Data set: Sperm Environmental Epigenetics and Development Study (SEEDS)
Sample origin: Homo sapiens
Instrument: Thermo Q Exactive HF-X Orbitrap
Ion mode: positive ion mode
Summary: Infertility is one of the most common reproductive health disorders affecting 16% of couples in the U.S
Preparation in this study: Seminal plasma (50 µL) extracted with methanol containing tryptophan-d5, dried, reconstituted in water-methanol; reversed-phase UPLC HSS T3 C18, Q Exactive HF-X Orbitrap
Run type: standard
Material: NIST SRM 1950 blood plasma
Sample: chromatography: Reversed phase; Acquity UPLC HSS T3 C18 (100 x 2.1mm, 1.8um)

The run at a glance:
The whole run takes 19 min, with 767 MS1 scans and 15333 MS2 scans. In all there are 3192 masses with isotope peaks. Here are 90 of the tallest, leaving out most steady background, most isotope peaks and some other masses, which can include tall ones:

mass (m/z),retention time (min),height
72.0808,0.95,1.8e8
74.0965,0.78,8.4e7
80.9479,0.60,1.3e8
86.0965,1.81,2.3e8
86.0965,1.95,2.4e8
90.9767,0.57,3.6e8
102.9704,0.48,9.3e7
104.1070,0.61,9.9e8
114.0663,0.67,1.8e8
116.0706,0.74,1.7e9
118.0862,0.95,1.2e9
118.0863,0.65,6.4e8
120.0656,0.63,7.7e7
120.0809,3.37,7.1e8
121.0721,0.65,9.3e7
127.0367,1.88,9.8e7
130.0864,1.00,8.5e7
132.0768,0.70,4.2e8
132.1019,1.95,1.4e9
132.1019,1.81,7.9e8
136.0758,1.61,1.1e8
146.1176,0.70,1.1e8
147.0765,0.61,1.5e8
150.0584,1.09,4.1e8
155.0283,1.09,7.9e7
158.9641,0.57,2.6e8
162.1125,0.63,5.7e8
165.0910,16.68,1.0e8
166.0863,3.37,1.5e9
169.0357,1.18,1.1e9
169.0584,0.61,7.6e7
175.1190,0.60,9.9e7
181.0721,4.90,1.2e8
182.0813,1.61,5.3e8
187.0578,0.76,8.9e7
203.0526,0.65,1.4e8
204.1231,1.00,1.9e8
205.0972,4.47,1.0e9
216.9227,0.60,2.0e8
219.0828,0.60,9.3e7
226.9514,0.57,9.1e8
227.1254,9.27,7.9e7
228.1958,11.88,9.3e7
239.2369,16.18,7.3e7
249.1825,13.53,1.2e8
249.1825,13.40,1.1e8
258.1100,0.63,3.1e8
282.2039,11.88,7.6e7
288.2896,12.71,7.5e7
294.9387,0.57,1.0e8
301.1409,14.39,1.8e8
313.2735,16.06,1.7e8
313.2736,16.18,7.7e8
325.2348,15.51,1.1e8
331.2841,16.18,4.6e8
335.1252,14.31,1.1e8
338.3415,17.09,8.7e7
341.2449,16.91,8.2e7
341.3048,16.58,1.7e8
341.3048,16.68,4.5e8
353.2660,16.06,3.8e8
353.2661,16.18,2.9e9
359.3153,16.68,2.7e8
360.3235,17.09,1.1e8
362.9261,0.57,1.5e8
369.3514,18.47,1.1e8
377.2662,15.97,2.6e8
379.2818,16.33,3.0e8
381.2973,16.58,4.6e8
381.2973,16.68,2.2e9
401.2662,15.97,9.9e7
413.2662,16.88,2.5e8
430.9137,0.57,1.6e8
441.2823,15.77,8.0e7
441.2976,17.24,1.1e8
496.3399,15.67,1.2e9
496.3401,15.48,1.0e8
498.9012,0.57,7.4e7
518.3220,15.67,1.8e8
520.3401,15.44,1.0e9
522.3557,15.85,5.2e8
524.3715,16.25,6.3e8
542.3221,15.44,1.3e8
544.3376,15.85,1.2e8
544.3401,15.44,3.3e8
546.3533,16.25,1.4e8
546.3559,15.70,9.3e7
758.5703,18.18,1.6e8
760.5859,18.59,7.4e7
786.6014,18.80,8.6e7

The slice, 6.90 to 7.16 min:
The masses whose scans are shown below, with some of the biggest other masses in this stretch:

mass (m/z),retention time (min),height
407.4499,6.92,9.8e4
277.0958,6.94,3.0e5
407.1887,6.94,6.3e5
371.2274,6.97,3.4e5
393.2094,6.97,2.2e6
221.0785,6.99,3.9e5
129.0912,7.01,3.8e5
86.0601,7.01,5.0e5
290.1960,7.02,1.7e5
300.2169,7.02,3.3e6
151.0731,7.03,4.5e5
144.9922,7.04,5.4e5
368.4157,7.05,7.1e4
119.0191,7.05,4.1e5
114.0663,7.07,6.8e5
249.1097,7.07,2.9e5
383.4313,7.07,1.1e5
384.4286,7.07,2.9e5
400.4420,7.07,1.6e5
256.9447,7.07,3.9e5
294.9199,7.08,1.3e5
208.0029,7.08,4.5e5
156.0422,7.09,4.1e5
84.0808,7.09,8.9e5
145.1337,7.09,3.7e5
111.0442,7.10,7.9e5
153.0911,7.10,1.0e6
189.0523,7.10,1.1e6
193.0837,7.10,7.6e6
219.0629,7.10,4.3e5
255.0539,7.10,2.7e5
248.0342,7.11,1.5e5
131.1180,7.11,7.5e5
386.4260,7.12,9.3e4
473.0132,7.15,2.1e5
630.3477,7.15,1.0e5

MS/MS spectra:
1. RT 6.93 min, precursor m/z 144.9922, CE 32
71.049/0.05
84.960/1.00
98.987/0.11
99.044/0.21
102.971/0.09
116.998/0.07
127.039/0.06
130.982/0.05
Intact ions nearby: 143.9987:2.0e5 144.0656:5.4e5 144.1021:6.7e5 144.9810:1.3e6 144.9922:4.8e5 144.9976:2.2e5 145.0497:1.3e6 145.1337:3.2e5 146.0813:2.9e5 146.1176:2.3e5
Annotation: Likely inorganic or metal-containing ion. The spectrum may be mixed.

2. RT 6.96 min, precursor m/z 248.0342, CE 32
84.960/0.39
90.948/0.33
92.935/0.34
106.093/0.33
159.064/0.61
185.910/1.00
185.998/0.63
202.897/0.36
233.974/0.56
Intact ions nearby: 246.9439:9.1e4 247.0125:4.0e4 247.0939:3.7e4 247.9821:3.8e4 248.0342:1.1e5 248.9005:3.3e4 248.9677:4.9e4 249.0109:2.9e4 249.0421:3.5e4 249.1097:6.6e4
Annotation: Likely inorganic or metal-containing ion.

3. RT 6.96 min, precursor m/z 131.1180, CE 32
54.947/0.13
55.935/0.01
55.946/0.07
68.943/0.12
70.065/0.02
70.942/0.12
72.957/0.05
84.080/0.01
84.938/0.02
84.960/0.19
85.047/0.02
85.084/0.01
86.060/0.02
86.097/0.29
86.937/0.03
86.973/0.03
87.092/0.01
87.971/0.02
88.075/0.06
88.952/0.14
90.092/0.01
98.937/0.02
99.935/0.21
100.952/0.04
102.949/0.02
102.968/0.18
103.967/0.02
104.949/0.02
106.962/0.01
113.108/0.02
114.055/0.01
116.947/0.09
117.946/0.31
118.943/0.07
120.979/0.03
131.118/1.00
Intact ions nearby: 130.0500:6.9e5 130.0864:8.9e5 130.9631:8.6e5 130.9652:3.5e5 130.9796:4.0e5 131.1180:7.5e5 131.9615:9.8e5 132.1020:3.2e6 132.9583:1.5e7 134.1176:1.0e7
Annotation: Likely inorganic or metal-containing ion. The spectrum may be mixed.

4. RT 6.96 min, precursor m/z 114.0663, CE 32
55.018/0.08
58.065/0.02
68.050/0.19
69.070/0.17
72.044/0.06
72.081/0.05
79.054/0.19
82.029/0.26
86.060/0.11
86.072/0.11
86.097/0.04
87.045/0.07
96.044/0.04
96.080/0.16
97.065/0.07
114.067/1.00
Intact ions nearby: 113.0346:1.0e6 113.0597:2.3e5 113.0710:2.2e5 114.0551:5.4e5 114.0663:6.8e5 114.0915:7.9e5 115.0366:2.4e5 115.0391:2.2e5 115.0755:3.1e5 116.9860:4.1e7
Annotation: Ion formula C4H8N3O+; adduct and structure open. The spectrum may be mixed.

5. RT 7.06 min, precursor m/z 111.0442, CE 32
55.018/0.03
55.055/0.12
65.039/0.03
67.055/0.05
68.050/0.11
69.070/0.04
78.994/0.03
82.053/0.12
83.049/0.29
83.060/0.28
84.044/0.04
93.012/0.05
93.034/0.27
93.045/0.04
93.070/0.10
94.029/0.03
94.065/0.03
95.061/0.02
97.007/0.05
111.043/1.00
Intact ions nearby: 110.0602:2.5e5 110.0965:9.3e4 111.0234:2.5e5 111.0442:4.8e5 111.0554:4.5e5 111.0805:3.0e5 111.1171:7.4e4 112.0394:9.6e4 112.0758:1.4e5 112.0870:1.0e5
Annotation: Ion formula C6H7O2+; adduct and structure open. The spectrum may be mixed.

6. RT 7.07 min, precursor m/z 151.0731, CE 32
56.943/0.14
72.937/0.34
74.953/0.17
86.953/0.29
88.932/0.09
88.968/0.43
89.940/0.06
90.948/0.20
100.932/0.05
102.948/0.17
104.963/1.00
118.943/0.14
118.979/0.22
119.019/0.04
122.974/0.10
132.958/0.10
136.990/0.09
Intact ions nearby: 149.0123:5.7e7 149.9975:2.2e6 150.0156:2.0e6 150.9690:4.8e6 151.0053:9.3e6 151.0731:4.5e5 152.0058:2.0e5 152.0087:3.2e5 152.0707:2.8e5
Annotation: Ion formula C7H12NaO2+; adduct and structure open. Another ion of the same compound would help confirm this. Much of the strong signal is not assigned to this ion. The spectrum may be mixed.

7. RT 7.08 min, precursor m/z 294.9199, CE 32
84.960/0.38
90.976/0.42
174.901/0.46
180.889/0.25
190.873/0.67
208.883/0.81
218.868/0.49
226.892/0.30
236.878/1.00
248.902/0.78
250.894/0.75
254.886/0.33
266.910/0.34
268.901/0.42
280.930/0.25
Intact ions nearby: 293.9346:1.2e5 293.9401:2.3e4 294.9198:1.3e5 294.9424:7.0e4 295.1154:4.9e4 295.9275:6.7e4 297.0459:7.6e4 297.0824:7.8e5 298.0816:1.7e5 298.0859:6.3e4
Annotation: Likely inorganic or metal-containing ion.

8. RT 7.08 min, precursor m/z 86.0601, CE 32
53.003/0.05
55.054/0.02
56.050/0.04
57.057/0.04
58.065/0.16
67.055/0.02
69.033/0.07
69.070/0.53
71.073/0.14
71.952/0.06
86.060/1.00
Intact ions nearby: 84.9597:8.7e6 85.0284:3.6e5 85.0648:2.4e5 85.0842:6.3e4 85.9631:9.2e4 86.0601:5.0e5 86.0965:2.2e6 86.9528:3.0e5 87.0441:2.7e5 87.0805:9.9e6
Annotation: C4H8NO+; most likely C4H7NO as [M+H]+. No structure assigned. The spectrum may be mixed.

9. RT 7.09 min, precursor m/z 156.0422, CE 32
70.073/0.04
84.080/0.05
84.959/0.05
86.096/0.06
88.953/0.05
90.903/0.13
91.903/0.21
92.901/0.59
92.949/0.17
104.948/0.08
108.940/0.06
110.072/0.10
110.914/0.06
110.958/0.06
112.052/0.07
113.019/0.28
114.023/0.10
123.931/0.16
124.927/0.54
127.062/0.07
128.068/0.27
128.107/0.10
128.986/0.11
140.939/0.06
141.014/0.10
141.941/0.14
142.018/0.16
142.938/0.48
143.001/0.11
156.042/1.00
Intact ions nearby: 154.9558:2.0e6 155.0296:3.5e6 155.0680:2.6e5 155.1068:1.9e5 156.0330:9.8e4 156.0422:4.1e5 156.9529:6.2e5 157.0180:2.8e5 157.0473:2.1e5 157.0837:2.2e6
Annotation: Unknown. The spectrum may be mixed.

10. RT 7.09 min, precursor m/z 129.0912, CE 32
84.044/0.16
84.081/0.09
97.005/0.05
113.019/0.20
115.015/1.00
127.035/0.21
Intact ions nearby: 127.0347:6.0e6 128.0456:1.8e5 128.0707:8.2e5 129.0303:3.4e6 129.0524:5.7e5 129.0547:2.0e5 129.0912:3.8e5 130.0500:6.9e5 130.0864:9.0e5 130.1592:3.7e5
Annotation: Best ion formula, uncertain: C7H13O2+. Much of the strong signal is not assigned to this ion. The spectrum may be mixed.

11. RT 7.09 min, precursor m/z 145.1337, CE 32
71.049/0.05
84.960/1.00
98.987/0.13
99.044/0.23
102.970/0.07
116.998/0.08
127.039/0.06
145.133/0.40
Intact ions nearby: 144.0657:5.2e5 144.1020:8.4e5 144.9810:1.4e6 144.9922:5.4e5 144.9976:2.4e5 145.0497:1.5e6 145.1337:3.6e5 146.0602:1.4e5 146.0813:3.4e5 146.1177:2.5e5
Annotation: Best ion formula, uncertain: C7H17N2O+. Much of the strong signal is not assigned to this ion. The spectrum may be mixed.

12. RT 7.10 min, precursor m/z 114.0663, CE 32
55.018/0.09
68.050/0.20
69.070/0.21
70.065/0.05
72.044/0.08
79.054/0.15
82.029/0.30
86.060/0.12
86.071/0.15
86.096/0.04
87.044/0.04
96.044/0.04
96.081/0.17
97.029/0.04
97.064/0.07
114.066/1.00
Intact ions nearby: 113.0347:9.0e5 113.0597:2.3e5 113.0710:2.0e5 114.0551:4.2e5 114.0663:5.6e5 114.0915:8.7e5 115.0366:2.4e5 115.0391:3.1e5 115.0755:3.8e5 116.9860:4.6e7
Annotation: Best ion formula, uncertain: C4H8N3O+. The spectrum may be mixed.

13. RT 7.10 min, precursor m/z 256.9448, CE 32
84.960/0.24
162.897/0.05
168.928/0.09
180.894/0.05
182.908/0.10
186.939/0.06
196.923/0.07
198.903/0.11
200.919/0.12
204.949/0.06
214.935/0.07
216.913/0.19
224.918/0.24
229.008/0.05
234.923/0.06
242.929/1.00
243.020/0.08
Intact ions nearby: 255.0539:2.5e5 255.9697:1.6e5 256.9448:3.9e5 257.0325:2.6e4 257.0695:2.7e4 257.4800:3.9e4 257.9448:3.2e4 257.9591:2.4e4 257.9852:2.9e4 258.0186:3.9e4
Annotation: Likely inorganic or metal-containing ion.

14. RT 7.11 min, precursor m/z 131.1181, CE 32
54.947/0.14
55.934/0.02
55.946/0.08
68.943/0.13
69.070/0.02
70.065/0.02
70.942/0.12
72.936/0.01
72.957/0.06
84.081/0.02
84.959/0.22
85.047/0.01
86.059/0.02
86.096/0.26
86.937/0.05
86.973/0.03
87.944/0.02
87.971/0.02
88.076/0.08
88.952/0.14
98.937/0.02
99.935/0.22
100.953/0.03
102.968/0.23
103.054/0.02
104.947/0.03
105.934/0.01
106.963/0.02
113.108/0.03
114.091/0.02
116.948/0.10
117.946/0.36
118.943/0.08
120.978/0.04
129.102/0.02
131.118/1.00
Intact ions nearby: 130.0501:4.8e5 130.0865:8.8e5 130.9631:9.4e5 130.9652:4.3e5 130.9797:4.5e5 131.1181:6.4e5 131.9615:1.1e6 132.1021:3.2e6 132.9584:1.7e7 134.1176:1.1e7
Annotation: Likely inorganic or metal-containing ion. The spectrum may be mixed.

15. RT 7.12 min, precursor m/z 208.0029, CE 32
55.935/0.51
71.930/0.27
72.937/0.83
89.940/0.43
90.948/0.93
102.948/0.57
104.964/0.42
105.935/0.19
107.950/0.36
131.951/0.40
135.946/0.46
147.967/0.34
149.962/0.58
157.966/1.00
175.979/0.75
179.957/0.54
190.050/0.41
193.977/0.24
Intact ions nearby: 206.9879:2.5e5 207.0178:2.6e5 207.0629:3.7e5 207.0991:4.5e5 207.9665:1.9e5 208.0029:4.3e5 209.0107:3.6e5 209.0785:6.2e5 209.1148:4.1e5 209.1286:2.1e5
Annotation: Likely inorganic or metal-containing ion. The spectrum may be mixed.

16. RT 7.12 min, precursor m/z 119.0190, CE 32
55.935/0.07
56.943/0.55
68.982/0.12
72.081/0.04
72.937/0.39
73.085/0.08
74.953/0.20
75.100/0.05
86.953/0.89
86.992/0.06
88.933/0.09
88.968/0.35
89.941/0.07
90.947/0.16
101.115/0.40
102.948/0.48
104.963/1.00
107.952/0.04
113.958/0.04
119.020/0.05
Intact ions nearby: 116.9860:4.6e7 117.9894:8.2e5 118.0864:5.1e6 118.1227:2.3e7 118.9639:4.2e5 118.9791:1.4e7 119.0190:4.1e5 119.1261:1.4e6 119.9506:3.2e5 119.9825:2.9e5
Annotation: Likely inorganic or metal-containing ion. The spectrum may be mixed.

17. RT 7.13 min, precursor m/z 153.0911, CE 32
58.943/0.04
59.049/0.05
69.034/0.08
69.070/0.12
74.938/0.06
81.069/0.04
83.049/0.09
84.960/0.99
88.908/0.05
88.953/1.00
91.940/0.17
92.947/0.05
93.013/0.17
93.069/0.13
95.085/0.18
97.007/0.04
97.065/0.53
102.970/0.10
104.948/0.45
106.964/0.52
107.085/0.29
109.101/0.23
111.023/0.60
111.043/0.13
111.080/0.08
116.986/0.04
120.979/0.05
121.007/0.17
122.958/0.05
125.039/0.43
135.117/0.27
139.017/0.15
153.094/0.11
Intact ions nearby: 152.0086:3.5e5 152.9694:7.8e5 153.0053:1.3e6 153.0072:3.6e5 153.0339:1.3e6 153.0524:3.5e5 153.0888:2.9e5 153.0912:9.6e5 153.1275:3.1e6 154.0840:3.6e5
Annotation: Best ion formula, uncertain: C9H13O2+. Much of the strong signal is not assigned to this ion. The spectrum may be mixed.

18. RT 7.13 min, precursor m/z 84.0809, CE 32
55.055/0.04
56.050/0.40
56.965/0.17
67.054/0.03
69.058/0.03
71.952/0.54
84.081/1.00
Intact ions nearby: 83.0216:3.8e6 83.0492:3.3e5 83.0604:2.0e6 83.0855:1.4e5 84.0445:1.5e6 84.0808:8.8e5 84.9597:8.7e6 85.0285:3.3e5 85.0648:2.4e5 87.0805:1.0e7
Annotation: Ion formula C5H10N+; adduct and structure open. The spectrum may be mixed.

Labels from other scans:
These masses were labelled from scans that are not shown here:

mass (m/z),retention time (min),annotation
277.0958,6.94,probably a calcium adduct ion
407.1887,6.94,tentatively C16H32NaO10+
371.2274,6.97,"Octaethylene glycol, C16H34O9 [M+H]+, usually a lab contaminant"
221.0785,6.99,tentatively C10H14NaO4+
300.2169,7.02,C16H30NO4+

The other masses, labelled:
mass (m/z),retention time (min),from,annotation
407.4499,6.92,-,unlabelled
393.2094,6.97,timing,"probably [M+Na]+ of the molecule that gives 371.2274 (Octaethylene glycol), usually a lab contaminant"
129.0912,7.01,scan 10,tentatively C7H13O2+ (the spectrum may be mixed)
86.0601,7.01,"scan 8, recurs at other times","probably C4H7NO [M+H]+ (the spectrum may be mixed) (perhaps background, or a peak's tail)"
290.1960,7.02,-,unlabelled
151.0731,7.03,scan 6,probably C7H12NaO2+ (the spectrum may be mixed)
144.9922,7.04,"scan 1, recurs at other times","probably an inorganic or metal-containing ion (perhaps background, or a peak's tail)"
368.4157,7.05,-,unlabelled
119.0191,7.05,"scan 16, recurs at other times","probably an inorganic or metal-containing ion (perhaps background, or a peak's tail)"
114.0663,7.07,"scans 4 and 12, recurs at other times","probably C4H8N3O+ (the spectrum may be mixed) (perhaps background, or a peak's tail)"
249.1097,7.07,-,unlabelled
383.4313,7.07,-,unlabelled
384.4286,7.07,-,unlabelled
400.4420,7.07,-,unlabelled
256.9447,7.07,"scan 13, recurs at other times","probably an inorganic or metal-containing ion (perhaps background, or a peak's tail)"
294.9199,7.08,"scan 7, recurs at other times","probably an inorganic or metal-containing ion (perhaps background, or a peak's tail)"
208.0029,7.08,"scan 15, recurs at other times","probably an inorganic or metal-containing ion (perhaps background, or a peak's tail)"
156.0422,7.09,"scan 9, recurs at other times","unlabelled (perhaps background, or a peak's tail)"
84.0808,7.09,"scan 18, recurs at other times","probably C5H10N+ (the spectrum may be mixed) (perhaps background, or a peak's tail)"
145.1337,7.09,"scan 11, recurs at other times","tentatively C7H17N2O+ (the spectrum may be mixed) (perhaps background, or a peak's tail)"
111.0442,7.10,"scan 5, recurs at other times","probably C6H7O2+ (the spectrum may be mixed) (perhaps background, or a peak's tail)"
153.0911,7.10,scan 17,tentatively C9H13O2+ (the spectrum may be mixed)
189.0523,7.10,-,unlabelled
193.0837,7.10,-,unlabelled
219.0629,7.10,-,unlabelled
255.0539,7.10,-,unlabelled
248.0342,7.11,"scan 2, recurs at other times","probably an inorganic or metal-containing ion (perhaps background, or a peak's tail)"
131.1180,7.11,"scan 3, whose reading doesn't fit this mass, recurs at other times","unlabelled (perhaps background, or a peak's tail)"
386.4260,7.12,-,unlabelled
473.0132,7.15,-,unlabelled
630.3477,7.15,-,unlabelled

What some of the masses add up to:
- At 6.97 min, 2 masses probably come from one molecule, Octaethylene glycol (C16H34O9), usually a lab contaminant: 371.2274 [M+H]+ and 393.2094 [M+Na]+.